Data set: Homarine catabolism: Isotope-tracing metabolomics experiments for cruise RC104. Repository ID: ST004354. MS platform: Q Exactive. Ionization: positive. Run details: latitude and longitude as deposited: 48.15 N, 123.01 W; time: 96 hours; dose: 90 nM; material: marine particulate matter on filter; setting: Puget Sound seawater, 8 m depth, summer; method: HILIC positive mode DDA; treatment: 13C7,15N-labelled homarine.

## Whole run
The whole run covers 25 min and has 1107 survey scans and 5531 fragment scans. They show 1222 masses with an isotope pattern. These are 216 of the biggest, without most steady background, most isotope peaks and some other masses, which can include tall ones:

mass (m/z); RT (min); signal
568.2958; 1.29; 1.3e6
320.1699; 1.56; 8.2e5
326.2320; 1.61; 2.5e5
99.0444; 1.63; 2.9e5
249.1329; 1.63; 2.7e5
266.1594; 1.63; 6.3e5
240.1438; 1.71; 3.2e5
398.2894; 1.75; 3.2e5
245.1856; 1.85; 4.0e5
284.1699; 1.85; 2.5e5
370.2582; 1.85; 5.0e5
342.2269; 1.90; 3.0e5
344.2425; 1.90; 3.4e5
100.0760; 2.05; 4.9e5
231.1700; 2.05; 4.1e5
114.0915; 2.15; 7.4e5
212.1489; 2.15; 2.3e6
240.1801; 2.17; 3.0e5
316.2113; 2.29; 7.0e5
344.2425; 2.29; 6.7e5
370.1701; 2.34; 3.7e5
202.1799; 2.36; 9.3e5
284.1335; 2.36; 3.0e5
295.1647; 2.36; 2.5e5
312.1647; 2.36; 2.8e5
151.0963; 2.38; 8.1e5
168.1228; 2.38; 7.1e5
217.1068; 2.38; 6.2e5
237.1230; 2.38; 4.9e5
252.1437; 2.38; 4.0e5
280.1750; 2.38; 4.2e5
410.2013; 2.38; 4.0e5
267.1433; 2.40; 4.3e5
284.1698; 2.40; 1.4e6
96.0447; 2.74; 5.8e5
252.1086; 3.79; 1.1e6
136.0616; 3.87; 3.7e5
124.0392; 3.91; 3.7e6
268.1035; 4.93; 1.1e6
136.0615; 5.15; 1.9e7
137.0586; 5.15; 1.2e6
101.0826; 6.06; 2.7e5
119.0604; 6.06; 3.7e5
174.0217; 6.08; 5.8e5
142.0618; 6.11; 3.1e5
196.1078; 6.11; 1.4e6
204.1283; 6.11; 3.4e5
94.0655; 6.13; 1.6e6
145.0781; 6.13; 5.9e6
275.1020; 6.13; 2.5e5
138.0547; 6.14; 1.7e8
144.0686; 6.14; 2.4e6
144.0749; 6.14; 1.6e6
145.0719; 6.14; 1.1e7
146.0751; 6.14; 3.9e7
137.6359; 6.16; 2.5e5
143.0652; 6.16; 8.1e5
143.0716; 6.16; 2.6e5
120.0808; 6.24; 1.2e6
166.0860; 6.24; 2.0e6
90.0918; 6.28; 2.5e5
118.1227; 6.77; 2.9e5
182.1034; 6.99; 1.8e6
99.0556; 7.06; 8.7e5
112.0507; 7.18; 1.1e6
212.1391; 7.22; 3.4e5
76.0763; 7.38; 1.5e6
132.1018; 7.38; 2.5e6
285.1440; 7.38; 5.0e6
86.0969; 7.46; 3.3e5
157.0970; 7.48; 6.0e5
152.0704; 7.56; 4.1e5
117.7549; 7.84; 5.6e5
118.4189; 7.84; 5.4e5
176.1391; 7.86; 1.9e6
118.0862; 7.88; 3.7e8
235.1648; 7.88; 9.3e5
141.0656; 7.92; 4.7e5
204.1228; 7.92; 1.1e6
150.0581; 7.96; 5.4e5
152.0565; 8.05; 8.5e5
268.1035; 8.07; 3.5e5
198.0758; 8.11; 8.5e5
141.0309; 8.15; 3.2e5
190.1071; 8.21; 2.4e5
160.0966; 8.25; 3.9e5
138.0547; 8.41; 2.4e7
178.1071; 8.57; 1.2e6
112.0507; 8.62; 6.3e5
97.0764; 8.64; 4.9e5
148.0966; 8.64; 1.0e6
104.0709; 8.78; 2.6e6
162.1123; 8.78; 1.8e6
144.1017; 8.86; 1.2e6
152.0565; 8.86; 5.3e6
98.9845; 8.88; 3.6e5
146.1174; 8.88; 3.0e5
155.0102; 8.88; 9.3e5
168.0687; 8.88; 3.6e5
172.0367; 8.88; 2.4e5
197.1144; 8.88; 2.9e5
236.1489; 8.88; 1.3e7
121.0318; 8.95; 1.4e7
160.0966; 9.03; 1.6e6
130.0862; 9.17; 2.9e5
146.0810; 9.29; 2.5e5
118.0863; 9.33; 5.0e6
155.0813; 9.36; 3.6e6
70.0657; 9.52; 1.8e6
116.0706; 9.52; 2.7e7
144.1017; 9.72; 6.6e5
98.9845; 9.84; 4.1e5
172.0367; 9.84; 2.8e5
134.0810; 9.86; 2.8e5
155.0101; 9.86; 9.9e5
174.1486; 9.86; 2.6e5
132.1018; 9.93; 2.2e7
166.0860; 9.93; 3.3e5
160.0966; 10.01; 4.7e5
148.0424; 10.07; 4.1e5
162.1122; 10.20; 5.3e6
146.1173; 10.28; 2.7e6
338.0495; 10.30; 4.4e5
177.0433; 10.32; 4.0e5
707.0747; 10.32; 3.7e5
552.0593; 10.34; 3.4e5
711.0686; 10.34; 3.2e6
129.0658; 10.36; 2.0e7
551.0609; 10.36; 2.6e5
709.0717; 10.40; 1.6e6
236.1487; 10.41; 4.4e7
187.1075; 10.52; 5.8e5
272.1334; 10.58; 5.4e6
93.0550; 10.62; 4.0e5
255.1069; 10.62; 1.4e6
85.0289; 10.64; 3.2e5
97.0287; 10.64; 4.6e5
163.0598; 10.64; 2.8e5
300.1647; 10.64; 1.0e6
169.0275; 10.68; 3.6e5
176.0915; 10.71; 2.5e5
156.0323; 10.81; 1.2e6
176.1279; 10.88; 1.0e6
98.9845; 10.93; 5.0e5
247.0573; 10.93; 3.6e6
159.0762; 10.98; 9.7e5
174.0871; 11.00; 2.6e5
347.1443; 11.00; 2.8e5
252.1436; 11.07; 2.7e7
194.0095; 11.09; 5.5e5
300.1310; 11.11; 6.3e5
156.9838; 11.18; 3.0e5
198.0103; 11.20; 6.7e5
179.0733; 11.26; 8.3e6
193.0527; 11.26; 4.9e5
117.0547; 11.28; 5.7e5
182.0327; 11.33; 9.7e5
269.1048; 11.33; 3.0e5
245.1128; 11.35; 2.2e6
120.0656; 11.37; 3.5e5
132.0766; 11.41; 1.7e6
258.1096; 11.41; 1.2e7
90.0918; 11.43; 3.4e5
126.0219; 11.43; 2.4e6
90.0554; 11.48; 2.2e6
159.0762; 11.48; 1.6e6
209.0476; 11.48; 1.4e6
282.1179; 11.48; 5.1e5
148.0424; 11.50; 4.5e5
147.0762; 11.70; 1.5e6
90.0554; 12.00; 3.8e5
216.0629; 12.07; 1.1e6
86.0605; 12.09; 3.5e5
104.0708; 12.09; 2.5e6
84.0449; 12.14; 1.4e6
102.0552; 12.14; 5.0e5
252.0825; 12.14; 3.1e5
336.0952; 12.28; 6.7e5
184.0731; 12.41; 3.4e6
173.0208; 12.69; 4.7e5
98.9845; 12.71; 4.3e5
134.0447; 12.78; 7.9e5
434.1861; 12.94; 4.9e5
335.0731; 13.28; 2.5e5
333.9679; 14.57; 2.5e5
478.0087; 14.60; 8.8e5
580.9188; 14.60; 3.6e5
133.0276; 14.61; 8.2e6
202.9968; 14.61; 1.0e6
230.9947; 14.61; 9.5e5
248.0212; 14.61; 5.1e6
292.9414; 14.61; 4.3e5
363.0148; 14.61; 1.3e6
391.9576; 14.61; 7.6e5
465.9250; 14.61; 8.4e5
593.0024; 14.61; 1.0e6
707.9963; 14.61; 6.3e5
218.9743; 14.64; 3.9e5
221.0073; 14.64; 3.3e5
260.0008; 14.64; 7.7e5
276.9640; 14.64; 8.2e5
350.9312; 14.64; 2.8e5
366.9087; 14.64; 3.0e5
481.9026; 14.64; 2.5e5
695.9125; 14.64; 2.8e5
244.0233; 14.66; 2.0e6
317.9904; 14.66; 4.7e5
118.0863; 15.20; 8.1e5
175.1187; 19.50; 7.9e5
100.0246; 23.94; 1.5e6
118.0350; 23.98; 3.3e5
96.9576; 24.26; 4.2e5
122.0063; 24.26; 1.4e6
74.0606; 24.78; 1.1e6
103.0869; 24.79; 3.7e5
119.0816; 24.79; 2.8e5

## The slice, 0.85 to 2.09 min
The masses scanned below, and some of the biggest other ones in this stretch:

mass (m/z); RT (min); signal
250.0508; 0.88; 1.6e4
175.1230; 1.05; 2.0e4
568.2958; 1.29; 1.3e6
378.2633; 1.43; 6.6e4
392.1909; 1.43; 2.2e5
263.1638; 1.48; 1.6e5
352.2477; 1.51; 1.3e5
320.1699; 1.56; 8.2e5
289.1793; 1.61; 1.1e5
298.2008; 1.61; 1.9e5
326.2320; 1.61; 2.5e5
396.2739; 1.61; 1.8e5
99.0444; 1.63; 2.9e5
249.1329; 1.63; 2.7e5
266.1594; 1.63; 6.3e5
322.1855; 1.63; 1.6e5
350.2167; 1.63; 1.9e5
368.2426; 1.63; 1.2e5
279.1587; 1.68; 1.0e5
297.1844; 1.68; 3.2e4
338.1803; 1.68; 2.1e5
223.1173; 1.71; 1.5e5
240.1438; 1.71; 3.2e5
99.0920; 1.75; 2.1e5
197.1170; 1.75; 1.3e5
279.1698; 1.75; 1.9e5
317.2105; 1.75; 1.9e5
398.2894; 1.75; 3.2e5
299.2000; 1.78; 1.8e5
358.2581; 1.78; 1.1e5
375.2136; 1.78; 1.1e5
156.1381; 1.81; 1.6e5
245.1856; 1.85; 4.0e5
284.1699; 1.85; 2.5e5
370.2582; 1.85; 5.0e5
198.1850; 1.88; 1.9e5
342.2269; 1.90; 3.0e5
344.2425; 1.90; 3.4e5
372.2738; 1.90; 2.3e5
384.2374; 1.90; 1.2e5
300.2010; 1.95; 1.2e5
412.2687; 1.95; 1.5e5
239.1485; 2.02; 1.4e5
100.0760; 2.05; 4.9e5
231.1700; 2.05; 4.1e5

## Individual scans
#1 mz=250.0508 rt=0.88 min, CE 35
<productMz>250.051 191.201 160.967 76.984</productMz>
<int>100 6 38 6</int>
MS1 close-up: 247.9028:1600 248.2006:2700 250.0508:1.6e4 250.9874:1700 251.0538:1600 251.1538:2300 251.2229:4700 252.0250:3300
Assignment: The ion is C7H17KNO4S+. Another ion of the same compound would help confirm this.
Fragment ions:
  160.967 = C3H6KO3S+ loss of C4H11NO
  250.051 = precursor

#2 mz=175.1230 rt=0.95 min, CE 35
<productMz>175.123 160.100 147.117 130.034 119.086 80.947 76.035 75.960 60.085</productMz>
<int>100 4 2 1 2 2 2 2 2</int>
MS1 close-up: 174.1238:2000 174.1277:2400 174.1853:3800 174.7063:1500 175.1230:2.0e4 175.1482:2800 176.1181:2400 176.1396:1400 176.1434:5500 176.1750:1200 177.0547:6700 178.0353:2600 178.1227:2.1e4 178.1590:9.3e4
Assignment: The ion is C11H15N2+. This scan alone may not settle the call.

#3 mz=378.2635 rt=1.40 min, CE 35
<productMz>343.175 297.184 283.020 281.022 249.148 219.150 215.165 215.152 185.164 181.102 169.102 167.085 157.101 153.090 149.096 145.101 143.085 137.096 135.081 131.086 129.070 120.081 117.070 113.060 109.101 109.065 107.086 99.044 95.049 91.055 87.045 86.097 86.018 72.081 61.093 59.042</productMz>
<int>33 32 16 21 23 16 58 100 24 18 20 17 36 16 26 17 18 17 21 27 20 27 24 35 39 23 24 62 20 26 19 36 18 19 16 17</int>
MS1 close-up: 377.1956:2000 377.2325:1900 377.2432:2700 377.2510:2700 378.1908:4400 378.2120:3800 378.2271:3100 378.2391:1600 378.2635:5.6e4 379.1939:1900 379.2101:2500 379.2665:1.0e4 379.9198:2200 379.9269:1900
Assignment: Best ion formula, uncertain: C22H36NO4+.
Fragment ions:
  72.081 = C4H10N+
  86.097 = C5H12N+
  87.045 = C4H7O2+
  91.055 = C7H7+
  95.049 = C6H7O+
  99.044 = C5H7O2+
  107.086 = C8H11+
  109.065 = C7H9O+
  109.101 = C8H13+
  113.060 = C6H9O2+
  117.070 = C9H9+
  120.081 = C8H10N+
  129.070 = C10H9+
  131.086 = C10H11+
  135.081 = C9H11O+
  137.096 = C9H13O+
  143.085 = C11H11+
  145.101 = C11H13+
  149.096 = C10H13O+
  153.090 = C9H13O2+
  157.101 = C12H13+
  167.085 = C13H11+
  169.102 = C13H13+
  181.102 = C14H13+
  215.165 = C12H23O3+

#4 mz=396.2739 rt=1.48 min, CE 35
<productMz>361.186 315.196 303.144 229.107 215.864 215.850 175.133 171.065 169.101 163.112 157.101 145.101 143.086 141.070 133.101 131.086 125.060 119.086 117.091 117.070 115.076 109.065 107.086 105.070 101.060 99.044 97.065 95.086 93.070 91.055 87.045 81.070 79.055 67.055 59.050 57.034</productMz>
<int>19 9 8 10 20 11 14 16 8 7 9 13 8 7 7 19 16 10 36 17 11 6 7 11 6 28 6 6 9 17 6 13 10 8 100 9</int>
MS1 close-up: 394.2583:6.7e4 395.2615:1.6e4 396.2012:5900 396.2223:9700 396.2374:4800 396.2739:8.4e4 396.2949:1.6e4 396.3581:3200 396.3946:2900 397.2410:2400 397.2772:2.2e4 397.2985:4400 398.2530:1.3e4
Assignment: Best ion formula, uncertain: C22H38NO5+.
Fragment ions:
  57.034 = C3H5O+
  59.050 = C3H7O+
  67.055 = C5H7+
  79.055 = C6H7+
  81.070 = C6H9+
  87.045 = C4H7O2+
  91.055 = C7H7+
  93.070 = C7H9+
  95.086 = C7H11+
  97.065 = C6H9O+
  99.044 = C5H7O2+
  101.060 = C5H9O2+
  105.070 = C8H9+
  107.086 = C8H11+
  109.065 = C7H9O+
  115.076 = C6H11O2+
  117.070 = C9H9+
  117.091 = C6H13O2+
  119.086 = C9H11+
  125.060 = C7H9O2+
  131.086 = C10H11+
  133.101 = C10H13+
  141.070 = C11H9+
  143.086 = C11H11+
  145.101 = C11H13+
  157.101 = C12H13+
  163.112 = C11H15O+
  169.101 = C13H13+
  171.065 = C8H11O4+
  175.133 = C9H19O3+
  229.107 = C11H17O5+
  315.196 = C20H27O3+

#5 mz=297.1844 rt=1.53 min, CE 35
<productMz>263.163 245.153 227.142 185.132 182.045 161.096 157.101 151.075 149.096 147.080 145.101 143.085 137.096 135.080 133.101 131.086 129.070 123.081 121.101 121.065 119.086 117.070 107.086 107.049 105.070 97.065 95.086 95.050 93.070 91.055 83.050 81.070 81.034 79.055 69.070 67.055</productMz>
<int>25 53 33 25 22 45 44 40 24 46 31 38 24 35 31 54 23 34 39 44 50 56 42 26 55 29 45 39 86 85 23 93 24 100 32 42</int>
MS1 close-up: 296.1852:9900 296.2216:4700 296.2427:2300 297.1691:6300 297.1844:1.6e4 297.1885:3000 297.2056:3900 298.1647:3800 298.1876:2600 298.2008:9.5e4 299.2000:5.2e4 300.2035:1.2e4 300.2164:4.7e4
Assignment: The ion is C20H25O2+.
Fragment ions:
  67.055 = C5H7+
  69.070 = C5H9+
  79.055 = C6H7+
  81.034 = C5H5O+
  81.070 = C6H9+
  83.050 = C5H7O+
  91.055 = C7H7+
  93.070 = C7H9+
  95.050 = C6H7O+
  95.086 = C7H11+
  97.065 = C6H9O+
  105.070 = C8H9+
  107.049 = C7H7O+
  107.086 = C8H11+
  117.070 = C9H9+
  119.086 = C9H11+
  121.065 = C8H9O+
  121.101 = C9H13+
  123.081 = C8H11O+
  129.070 = C10H9+
  131.086 = C10H11+
  133.101 = C10H13+
  135.080 = C9H11O+
  137.096 = C9H13O+
  143.085 = C11H11+
  145.101 = C11H13+
  147.080 = C10H11O+
  149.096 = C10H13O+
  151.075 = C9H11O2+
  157.101 = C12H13+
  161.096 = C11H13O+
  185.132 = C14H17+
  245.153 = C16H21O2+ loss of C4H4

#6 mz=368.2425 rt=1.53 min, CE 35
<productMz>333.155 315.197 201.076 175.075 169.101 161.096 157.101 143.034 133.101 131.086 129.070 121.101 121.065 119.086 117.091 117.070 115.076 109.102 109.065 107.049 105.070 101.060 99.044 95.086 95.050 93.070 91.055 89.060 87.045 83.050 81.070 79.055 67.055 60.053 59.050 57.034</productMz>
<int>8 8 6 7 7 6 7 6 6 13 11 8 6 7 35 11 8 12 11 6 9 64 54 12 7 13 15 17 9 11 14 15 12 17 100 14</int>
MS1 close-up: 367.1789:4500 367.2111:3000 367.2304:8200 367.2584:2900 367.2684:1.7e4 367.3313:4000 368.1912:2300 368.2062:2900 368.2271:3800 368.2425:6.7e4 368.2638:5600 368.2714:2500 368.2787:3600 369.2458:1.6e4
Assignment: Likely formula C20H30O5 ([M+NH4]+, ion C20H34NO5+).
Fragment ions:
  57.034 = C3H5O+
  59.050 = C3H7O+
  67.055 = C5H7+
  79.055 = C6H7+
  81.070 = C6H9+
  83.050 = C5H7O+
  87.045 = C4H7O2+
  91.055 = C7H7+
  93.070 = C7H9+
  95.050 = C6H7O+
  95.086 = C7H11+
  99.044 = C5H7O2+
  101.060 = C5H9O2+
  105.070 = C8H9+
  107.049 = C7H7O+
  109.065 = C7H9O+
  109.102 = C8H13+
  115.076 = C6H11O2+
  117.070 = C9H9+
  117.091 = C6H13O2+
  119.086 = C9H11+
  121.065 = C8H9O+
  121.101 = C9H13+
  129.070 = C10H9+
  131.086 = C10H11+
  133.101 = C10H13+
  143.034 = C6H7O4+
  157.101 = C12H13+
  161.096 = C11H13O+
  169.101 = C13H13+
  175.075 = C11H11O2+
  201.076 = C9H13O5+

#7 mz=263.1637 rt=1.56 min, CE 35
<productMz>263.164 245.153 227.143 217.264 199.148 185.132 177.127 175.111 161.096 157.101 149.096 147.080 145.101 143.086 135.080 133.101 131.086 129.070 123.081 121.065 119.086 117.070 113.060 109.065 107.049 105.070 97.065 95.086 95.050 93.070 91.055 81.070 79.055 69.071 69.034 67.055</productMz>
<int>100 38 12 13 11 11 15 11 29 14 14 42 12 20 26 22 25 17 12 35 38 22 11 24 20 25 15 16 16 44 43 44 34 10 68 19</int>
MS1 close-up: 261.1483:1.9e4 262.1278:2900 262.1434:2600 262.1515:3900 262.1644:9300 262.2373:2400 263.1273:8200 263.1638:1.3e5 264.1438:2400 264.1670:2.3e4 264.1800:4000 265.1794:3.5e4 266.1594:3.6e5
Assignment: The ion is C16H23O3+.
Fragment ions:
  67.055 = C5H7+
  69.034 = C4H5O+
  69.071 = C5H9+
  79.055 = C6H7+
  81.070 = C6H9+
  91.055 = C7H7+
  93.070 = C7H9+
  95.050 = C6H7O+
  95.086 = C7H11+
  97.065 = C6H9O+
  105.070 = C8H9+
  107.049 = C7H7O+
  109.065 = C7H9O+
  113.060 = C6H9O2+
  117.070 = C9H9+
  119.086 = C9H11+
  121.065 = C8H9O+
  123.081 = C8H11O+
  129.070 = C10H9+
  131.086 = C10H11+
  133.101 = C10H13+
  135.080 = C9H11O+
  143.086 = C11H11+
  145.101 = C11H13+
  147.080 = C10H11O+
  149.096 = C10H13O+
  157.101 = C12H13+
  161.096 = C11H13O+
  175.111 = C12H15O+ loss of C4H8O2
  177.127 = C12H17O+ loss of C4H6O2
  185.132 = C14H17+ loss of C2H6O3
  199.148 = C15H19+ loss of CH2O2 + H2O
  227.143 = C16H19O+ loss of 2 H2O
  245.153 = C16H21O2+ loss of H2O
  263.164 = precursor

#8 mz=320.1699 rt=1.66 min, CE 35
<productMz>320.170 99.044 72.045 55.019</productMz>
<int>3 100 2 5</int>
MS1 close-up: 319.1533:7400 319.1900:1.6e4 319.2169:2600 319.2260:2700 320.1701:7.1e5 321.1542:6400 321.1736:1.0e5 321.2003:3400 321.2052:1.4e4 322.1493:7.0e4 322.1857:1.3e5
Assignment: The ion is C14H26NO7+.
Fragment ions:
  55.019 = C3H3O+
  99.044 = C5H7O2+
  320.170 = precursor

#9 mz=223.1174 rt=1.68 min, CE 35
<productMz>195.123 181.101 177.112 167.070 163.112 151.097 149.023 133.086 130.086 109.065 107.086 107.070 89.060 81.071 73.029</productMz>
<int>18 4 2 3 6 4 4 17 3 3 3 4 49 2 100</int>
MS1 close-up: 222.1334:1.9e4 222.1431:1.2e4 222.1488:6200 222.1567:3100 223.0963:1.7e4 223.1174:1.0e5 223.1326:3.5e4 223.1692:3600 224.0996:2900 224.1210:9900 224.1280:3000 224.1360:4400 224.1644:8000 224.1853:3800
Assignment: [M+H]+ of C9H18O6, probably 2-[2-[2-(2-hydroxyethoxy)ethoxy]ethoxy]ethyl formate, O=COCCOCCOCCOCCO.
Candidates for C9H18O6 [M+H]+, with the chance of each:
  75% 2-[2-[2-(2-hydroxyethoxy)ethoxy]ethoxy]ethyl formate, O=COCCOCCOCCOCCO
  25% none of these
Fragment ions:
  73.029 = C3H5O2+
  89.060 = C4H9O2+
  107.070 = C4H11O3+
  133.086 = C6H13O3+ loss of C3H6O3
  195.123 = C8H19O5+ loss of CO

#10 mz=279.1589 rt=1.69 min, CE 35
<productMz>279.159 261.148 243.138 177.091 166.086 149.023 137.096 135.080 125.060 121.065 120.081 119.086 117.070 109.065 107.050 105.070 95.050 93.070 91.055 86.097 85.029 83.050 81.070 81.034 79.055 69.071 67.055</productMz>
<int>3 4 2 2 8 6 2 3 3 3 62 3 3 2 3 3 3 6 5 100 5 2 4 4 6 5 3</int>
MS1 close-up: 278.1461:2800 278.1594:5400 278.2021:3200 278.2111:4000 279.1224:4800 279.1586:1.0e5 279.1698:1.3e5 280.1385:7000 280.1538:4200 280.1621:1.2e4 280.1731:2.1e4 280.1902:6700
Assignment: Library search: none. No formula scored well. Low-mass fragments fit 149.023 C8H5O3+, 120.081 C8H10N+, 93.070 C7H9+, 86.097 C5H12N+, 85.029 C4H5O2+, 79.055 C6H7+. The spectrum may be mixed.

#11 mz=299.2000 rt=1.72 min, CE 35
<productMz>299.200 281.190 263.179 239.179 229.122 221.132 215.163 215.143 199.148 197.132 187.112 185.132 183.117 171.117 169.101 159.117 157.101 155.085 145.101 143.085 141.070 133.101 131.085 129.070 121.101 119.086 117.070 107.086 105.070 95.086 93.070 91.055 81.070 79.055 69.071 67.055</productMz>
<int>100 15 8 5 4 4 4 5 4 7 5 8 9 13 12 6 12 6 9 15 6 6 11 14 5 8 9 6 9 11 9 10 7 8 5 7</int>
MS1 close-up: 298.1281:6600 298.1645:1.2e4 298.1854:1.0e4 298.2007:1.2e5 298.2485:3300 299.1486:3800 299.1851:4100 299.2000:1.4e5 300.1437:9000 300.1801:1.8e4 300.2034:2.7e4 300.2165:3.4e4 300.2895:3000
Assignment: The ion is C20H27O2+.
Fragment ions:
  67.055 = C5H7+
  69.071 = C5H9+
  79.055 = C6H7+
  81.070 = C6H9+
  91.055 = C7H7+
  93.070 = C7H9+
  95.086 = C7H11+
  105.070 = C8H9+
  107.086 = C8H11+
  117.070 = C9H9+
  119.086 = C9H11+
  121.101 = C9H13+
  129.070 = C10H9+
  131.085 = C10H11+
  133.101 = C10H13+
  141.070 = C11H9+
  143.085 = C11H11+
  145.101 = C11H13+
  155.085 = C12H11+
  157.101 = C12H13+
  159.117 = C12H15+
  169.101 = C13H13+
  171.117 = C13H15+
  183.117 = C14H15+
  185.132 = C14H17+
  187.112 = C13H15O+
  197.132 = C15H17+
  199.148 = C15H19+
  215.143 = C15H19O+ loss of C5H8O
  221.132 = C17H17+
  229.122 = C15H17O2+ loss of C5H10
  239.179 = C18H23+ loss of C2H4O2
  263.179 = C20H23+ loss of 2 H2O
  281.190 = C20H25O+ loss of H2O
  299.200 = precursor

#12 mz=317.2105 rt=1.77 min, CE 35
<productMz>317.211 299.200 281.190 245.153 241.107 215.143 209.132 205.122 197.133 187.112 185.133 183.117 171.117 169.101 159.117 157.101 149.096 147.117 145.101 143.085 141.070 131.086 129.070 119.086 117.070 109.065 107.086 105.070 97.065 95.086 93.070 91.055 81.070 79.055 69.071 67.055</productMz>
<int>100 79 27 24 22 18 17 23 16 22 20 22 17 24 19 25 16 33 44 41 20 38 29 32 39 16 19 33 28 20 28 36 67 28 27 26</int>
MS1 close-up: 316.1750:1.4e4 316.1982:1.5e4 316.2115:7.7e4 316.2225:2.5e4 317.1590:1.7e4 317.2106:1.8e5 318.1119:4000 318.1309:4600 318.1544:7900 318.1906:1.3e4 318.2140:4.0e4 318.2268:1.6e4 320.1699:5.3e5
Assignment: The ion is C20H29O3+.
Candidates for C20H30O4 [M+H-H2O]+, with the chance of each:
  6% CCC(O)C1CC1C1CC2OC2C1C=CCC=CCCCC(=O)O
  94% none of these
Fragment ions:
  67.055 = C5H7+
  69.071 = C5H9+
  79.055 = C6H7+
  81.070 = C6H9+
  91.055 = C7H7+
  93.070 = C7H9+
  95.086 = C7H11+
  97.065 = C6H9O+
  105.070 = C8H9+
  107.086 = C8H11+
  109.065 = C7H9O+
  117.070 = C9H9+
  119.086 = C9H11+
  129.070 = C10H9+
  131.086 = C10H11+
  141.070 = C11H9+
  143.085 = C11H11+
  145.101 = C11H13+
  147.117 = C11H15+
  149.096 = C10H13O+
  157.101 = C12H13+
  159.117 = C12H15+
  169.101 = C13H13+
  171.117 = C13H15+
  183.117 = C14H15+
  185.133 = C14H17+
  187.112 = C13H15O+
  197.133 = C15H17+
  205.122 = C13H17O2+
  215.143 = C15H19O+
  245.153 = C16H21O2+ loss of C4H8O
  299.200 = C20H27O2+ loss of H2O
  317.211 = precursor

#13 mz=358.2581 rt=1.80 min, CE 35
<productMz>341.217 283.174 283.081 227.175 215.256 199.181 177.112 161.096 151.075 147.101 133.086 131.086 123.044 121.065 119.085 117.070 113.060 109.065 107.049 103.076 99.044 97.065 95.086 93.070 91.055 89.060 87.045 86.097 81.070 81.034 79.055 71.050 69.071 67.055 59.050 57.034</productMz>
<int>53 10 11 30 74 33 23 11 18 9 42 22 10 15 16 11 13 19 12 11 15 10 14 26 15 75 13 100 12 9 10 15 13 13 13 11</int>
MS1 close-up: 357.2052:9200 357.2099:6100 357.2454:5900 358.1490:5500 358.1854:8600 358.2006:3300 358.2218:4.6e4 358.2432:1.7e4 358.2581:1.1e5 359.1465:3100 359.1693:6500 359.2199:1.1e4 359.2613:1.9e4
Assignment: Best ion formula, uncertain: C19H36NO5+.
Fragment ions:
  57.034 = C3H5O+
  59.050 = C3H7O+
  67.055 = C5H7+
  69.071 = C5H9+
  71.050 = C4H7O+
  79.055 = C6H7+
  81.034 = C5H5O+
  81.070 = C6H9+
  86.097 = C5H12N+
  87.045 = C4H7O2+
  91.055 = C7H7+
  93.070 = C7H9+
  95.086 = C7H11+
  97.065 = C6H9O+
  99.044 = C5H7O2+
  103.076 = C5H11O2+
  107.049 = C7H7O+
  109.065 = C7H9O+
  113.060 = C6H9O2+
  117.070 = C9H9+
  119.085 = C9H11+
  121.065 = C8H9O+
  123.044 = C7H7O2+
  131.086 = C10H11+
  147.101 = C7H15O3+
  151.075 = C9H11O2+
  161.096 = C11H13O+

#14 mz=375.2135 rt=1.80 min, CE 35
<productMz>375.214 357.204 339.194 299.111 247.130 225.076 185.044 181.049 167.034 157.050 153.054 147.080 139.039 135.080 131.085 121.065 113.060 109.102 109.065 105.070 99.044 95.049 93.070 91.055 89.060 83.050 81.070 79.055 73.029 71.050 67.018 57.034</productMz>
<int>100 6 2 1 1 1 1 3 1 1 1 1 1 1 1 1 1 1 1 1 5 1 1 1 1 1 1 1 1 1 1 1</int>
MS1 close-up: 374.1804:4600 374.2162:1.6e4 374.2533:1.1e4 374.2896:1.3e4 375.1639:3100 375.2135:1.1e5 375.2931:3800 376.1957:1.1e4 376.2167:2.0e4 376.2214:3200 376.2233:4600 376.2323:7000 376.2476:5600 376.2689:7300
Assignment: Best ion formula, uncertain: C20H32NaO5+.
Candidates for C20H32O5 [M+Na]+, with the chance of each:
  10% PGI2, CCCCCC(O)C=CC1C(O)CC2OC(=CCCCC(=O)O)CC21
  3% PGD2 (LMFA03010004), CCCCCC(O)C=CC1C(=O)CC(O)C1CC=CCCCC(=O)O
  87% none of these
Fragment ions:
  57.034 = C3H5O+
  67.018 = C4H3O+
  71.050 = C4H7O+
  73.029 = C3H5O2+
  79.055 = C6H7+
  81.070 = C6H9+
  83.050 = C5H7O+
  91.055 = C7H7+
  93.070 = C7H9+
  95.049 = C6H7O+
  99.044 = C5H7O2+
  105.070 = C8H9+
  109.065 = C7H9O+
  109.102 = C8H13+
  113.060 = C6H9O2+
  121.065 = C8H9O+
  131.085 = C10H11+
  135.080 = C9H11O+
  139.039 = C7H7O3+
  147.080 = C10H11O+
  153.054 = C8H9O3+
  157.050 = C7H9O4+
  167.034 = C8H7O4+
  181.049 = C9H9O4+
  185.044 = C8H9O5+
  225.076 = C11H13O5+
  247.130 = C13H20NaO3+
  357.204 = C20H30NaO4+ loss of H2O
  375.214 = precursor

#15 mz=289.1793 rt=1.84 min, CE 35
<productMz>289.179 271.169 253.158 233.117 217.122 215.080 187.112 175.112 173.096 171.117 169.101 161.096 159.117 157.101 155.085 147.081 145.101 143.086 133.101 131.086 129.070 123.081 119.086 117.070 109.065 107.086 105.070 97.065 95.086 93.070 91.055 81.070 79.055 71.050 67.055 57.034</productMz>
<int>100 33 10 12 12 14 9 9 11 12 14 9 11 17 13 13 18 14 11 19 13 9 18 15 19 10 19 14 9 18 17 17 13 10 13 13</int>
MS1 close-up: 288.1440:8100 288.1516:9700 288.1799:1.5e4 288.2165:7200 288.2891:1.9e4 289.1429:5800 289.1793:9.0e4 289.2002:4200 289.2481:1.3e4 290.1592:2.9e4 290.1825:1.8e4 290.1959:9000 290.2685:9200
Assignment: The ion is C18H25O3+.
Fragment ions:
  57.034 = C3H5O+
  67.055 = C5H7+
  71.050 = C4H7O+
  79.055 = C6H7+
  81.070 = C6H9+
  91.055 = C7H7+
  93.070 = C7H9+
  95.086 = C7H11+
  97.065 = C6H9O+
  105.070 = C8H9+
  107.086 = C8H11+
  109.065 = C7H9O+
  117.070 = C9H9+
  119.086 = C9H11+
  123.081 = C8H11O+
  129.070 = C10H9+
  131.086 = C10H11+
  133.101 = C10H13+
  143.086 = C11H11+
  145.101 = C11H13+
  147.081 = C10H11O+
  155.085 = C12H11+
  157.101 = C12H13+
  159.117 = C12H15+
  161.096 = C11H13O+
  169.101 = C13H13+
  171.117 = C13H15+
  173.096 = C12H13O+
  175.112 = C12H15O+
  187.112 = C13H15O+
  217.122 = C14H17O2+ loss of C4H8O
  233.117 = C14H17O3+ loss of C4H8
  253.158 = C18H21O+ loss of 2 H2O
  271.169 = C18H23O2+ loss of H2O
  289.179 = precursor

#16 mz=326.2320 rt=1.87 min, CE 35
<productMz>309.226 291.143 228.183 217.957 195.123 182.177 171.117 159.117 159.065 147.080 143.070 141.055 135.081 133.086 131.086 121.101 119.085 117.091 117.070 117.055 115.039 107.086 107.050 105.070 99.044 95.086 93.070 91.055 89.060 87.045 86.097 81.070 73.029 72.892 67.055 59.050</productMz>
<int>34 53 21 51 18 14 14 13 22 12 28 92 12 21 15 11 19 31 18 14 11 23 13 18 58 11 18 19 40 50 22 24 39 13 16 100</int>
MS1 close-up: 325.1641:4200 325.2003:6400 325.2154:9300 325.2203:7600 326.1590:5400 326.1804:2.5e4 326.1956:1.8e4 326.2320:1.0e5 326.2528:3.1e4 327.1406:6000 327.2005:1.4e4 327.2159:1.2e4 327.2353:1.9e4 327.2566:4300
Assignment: The ion is C18H32NO4+.
Fragment ions:
  59.050 = C3H7O+
  67.055 = C5H7+
  73.029 = C3H5O2+
  81.070 = C6H9+
  87.045 = C4H7O2+
  91.055 = C7H7+
  93.070 = C7H9+
  95.086 = C7H11+
  99.044 = C5H7O2+
  105.070 = C8H9+
  107.050 = C7H7O+
  107.086 = C8H11+
  115.039 = C5H7O3+
  117.055 = C5H9O3+
  117.070 = C9H9+
  117.091 = C6H13O2+
  119.085 = C9H11+
  121.101 = C9H13+
  131.086 = C10H11+
  135.081 = C9H11O+
  141.055 = C7H9O3+
  143.070 = C7H11O3+
  147.080 = C10H11O+
  159.065 = C7H11O4+
  159.117 = C12H15+
  171.117 = C13H15+

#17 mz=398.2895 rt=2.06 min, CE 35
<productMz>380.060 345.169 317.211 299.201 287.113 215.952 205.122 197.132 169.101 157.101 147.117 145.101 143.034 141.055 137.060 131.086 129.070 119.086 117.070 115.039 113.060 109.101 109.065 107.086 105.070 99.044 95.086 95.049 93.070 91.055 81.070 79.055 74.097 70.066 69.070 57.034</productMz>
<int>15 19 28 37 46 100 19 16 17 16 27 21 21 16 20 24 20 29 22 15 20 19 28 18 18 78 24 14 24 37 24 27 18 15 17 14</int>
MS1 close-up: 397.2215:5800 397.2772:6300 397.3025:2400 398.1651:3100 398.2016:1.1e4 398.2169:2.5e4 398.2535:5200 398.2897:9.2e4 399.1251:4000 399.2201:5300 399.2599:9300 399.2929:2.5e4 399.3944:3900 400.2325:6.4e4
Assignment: Best ion formula, uncertain: C22H40NO5+.
Fragment ions:
  57.034 = C3H5O+
  69.070 = C5H9+
  70.066 = C4H8N+
  74.097 = C4H12N+
  79.055 = C6H7+
  81.070 = C6H9+
  91.055 = C7H7+
  93.070 = C7H9+
  95.049 = C6H7O+
  95.086 = C7H11+
  99.044 = C5H7O2+
  105.070 = C8H9+
  107.086 = C8H11+
  109.065 = C7H9O+
  109.101 = C8H13+
  113.060 = C6H9O2+
  115.039 = C5H7O3+
  117.070 = C9H9+
  119.086 = C9H11+
  129.070 = C10H9+
  131.086 = C10H11+
  137.060 = C8H9O2+
  141.055 = C7H9O3+
  143.034 = C6H7O4+
  145.101 = C11H13+
  147.117 = C11H15+
  157.101 = C12H13+
  169.101 = C13H13+
  197.132 = C15H17+
  205.122 = C13H17O2+
  299.201 = C20H27O2+

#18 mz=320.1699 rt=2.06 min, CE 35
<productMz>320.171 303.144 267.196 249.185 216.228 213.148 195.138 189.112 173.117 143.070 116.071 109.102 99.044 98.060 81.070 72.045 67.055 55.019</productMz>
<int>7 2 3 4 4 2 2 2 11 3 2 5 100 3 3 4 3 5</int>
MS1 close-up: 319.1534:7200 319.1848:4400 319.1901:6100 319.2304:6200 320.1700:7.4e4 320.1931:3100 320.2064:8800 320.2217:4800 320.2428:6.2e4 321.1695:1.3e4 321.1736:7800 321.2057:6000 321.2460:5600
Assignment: [M+NH4]+ of C14H22O7, probably Tetraethylene glycol diacrylate, C=CC(=O)OCCOCCOCCOCCOC(=O)C=C. The spectrum may be mixed.
Candidates for C14H22O7 [M+NH4]+, with the chance of each:
  70% Tetraethylene glycol diacrylate, C=CC(=O)OCCOCCOCCOCCOC(=O)C=C
  30% none of these
Fragment ions:
  55.019 = C3H3O+
  99.044 = C5H7O2+
  109.102 = C8H13+
  173.117 = C9H17O3+
  320.171 = precursor

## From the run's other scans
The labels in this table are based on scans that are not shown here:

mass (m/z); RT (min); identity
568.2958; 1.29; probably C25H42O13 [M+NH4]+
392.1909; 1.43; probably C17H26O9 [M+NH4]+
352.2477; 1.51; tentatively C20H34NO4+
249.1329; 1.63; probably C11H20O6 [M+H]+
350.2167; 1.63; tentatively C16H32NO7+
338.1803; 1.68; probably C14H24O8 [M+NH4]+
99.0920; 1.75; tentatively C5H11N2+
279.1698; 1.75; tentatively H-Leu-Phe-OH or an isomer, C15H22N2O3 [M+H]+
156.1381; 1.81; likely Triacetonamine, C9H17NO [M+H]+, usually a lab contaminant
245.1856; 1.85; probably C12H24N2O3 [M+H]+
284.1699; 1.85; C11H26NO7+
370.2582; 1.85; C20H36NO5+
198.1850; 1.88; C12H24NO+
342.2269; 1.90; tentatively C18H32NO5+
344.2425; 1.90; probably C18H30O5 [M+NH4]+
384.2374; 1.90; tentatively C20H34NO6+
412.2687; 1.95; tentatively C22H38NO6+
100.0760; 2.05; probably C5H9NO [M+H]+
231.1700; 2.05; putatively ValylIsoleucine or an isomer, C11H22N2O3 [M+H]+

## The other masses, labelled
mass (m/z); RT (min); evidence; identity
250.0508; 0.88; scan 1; probably C7H17KNO4S+
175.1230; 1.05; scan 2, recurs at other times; probably C11H15N2+ (perhaps background, or a peak's tail)
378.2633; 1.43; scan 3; tentatively C22H36NO4+
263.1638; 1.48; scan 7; C16H23O3+, in a PEG-type series, so probably a contaminant
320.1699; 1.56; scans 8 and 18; likely Tetraethylene glycol diacrylate, C14H22O7 [M+NH4]+ (the spectrum may be mixed), usually a lab contaminant
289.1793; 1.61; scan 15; C18H25O3+
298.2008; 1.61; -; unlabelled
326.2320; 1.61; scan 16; C18H32NO4+
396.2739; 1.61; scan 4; tentatively C22H38NO5+
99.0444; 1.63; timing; probably an in-source fragment of the molecule that gives 320.1699 (likely Tetraethylene glycol diacrylate), usually a lab contaminant
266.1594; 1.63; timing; probably [M+NH4]+ of the molecule that gives 249.1329 (C11H20O6)
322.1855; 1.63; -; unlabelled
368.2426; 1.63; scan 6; probably C20H30O5 [M+NH4]+
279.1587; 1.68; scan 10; unlabelled
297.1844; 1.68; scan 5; C20H25O2+
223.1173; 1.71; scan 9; likely 2-[2-[2-(2-hydroxyethoxy)ethoxy]ethoxy]ethyl formate, C9H18O6 [M+H]+, usually a lab contaminant
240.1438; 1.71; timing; probably [M+NH4]+ of the molecule that gives 223.1173 (C9H18O6), usually a lab contaminant
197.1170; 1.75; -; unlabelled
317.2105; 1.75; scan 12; C20H29O3+
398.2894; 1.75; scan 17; tentatively C22H40NO5+
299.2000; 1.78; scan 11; C20H27O2+
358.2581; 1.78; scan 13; tentatively C19H36NO5+
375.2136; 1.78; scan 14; tentatively C20H32NaO5+
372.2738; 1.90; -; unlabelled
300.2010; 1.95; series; likely a PEG-type polymer or detergent, one of a series 44.026 Da apart in neutral mass
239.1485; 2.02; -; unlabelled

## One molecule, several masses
- At 1.56 min, 2 masses probably come from one molecule, likely Tetraethylene glycol diacrylate (C14H22O7), usually a lab contaminant: 320.1699 [M+NH4]+ and 99.0444 fragment.
- At 1.63 min, 2 masses probably come from one molecule, C11H20O6: 249.1329 [M+H]+ and 266.1594 [M+NH4]+.
- At 1.71 min, 2 masses probably come from one molecule, likely 2-[2-[2-(2-hydroxyethoxy)ethoxy]ethoxy]ethyl formate (C9H18O6), usually a lab contaminant: 223.1173 [M+H]+ and 240.1438 [M+NH4]+.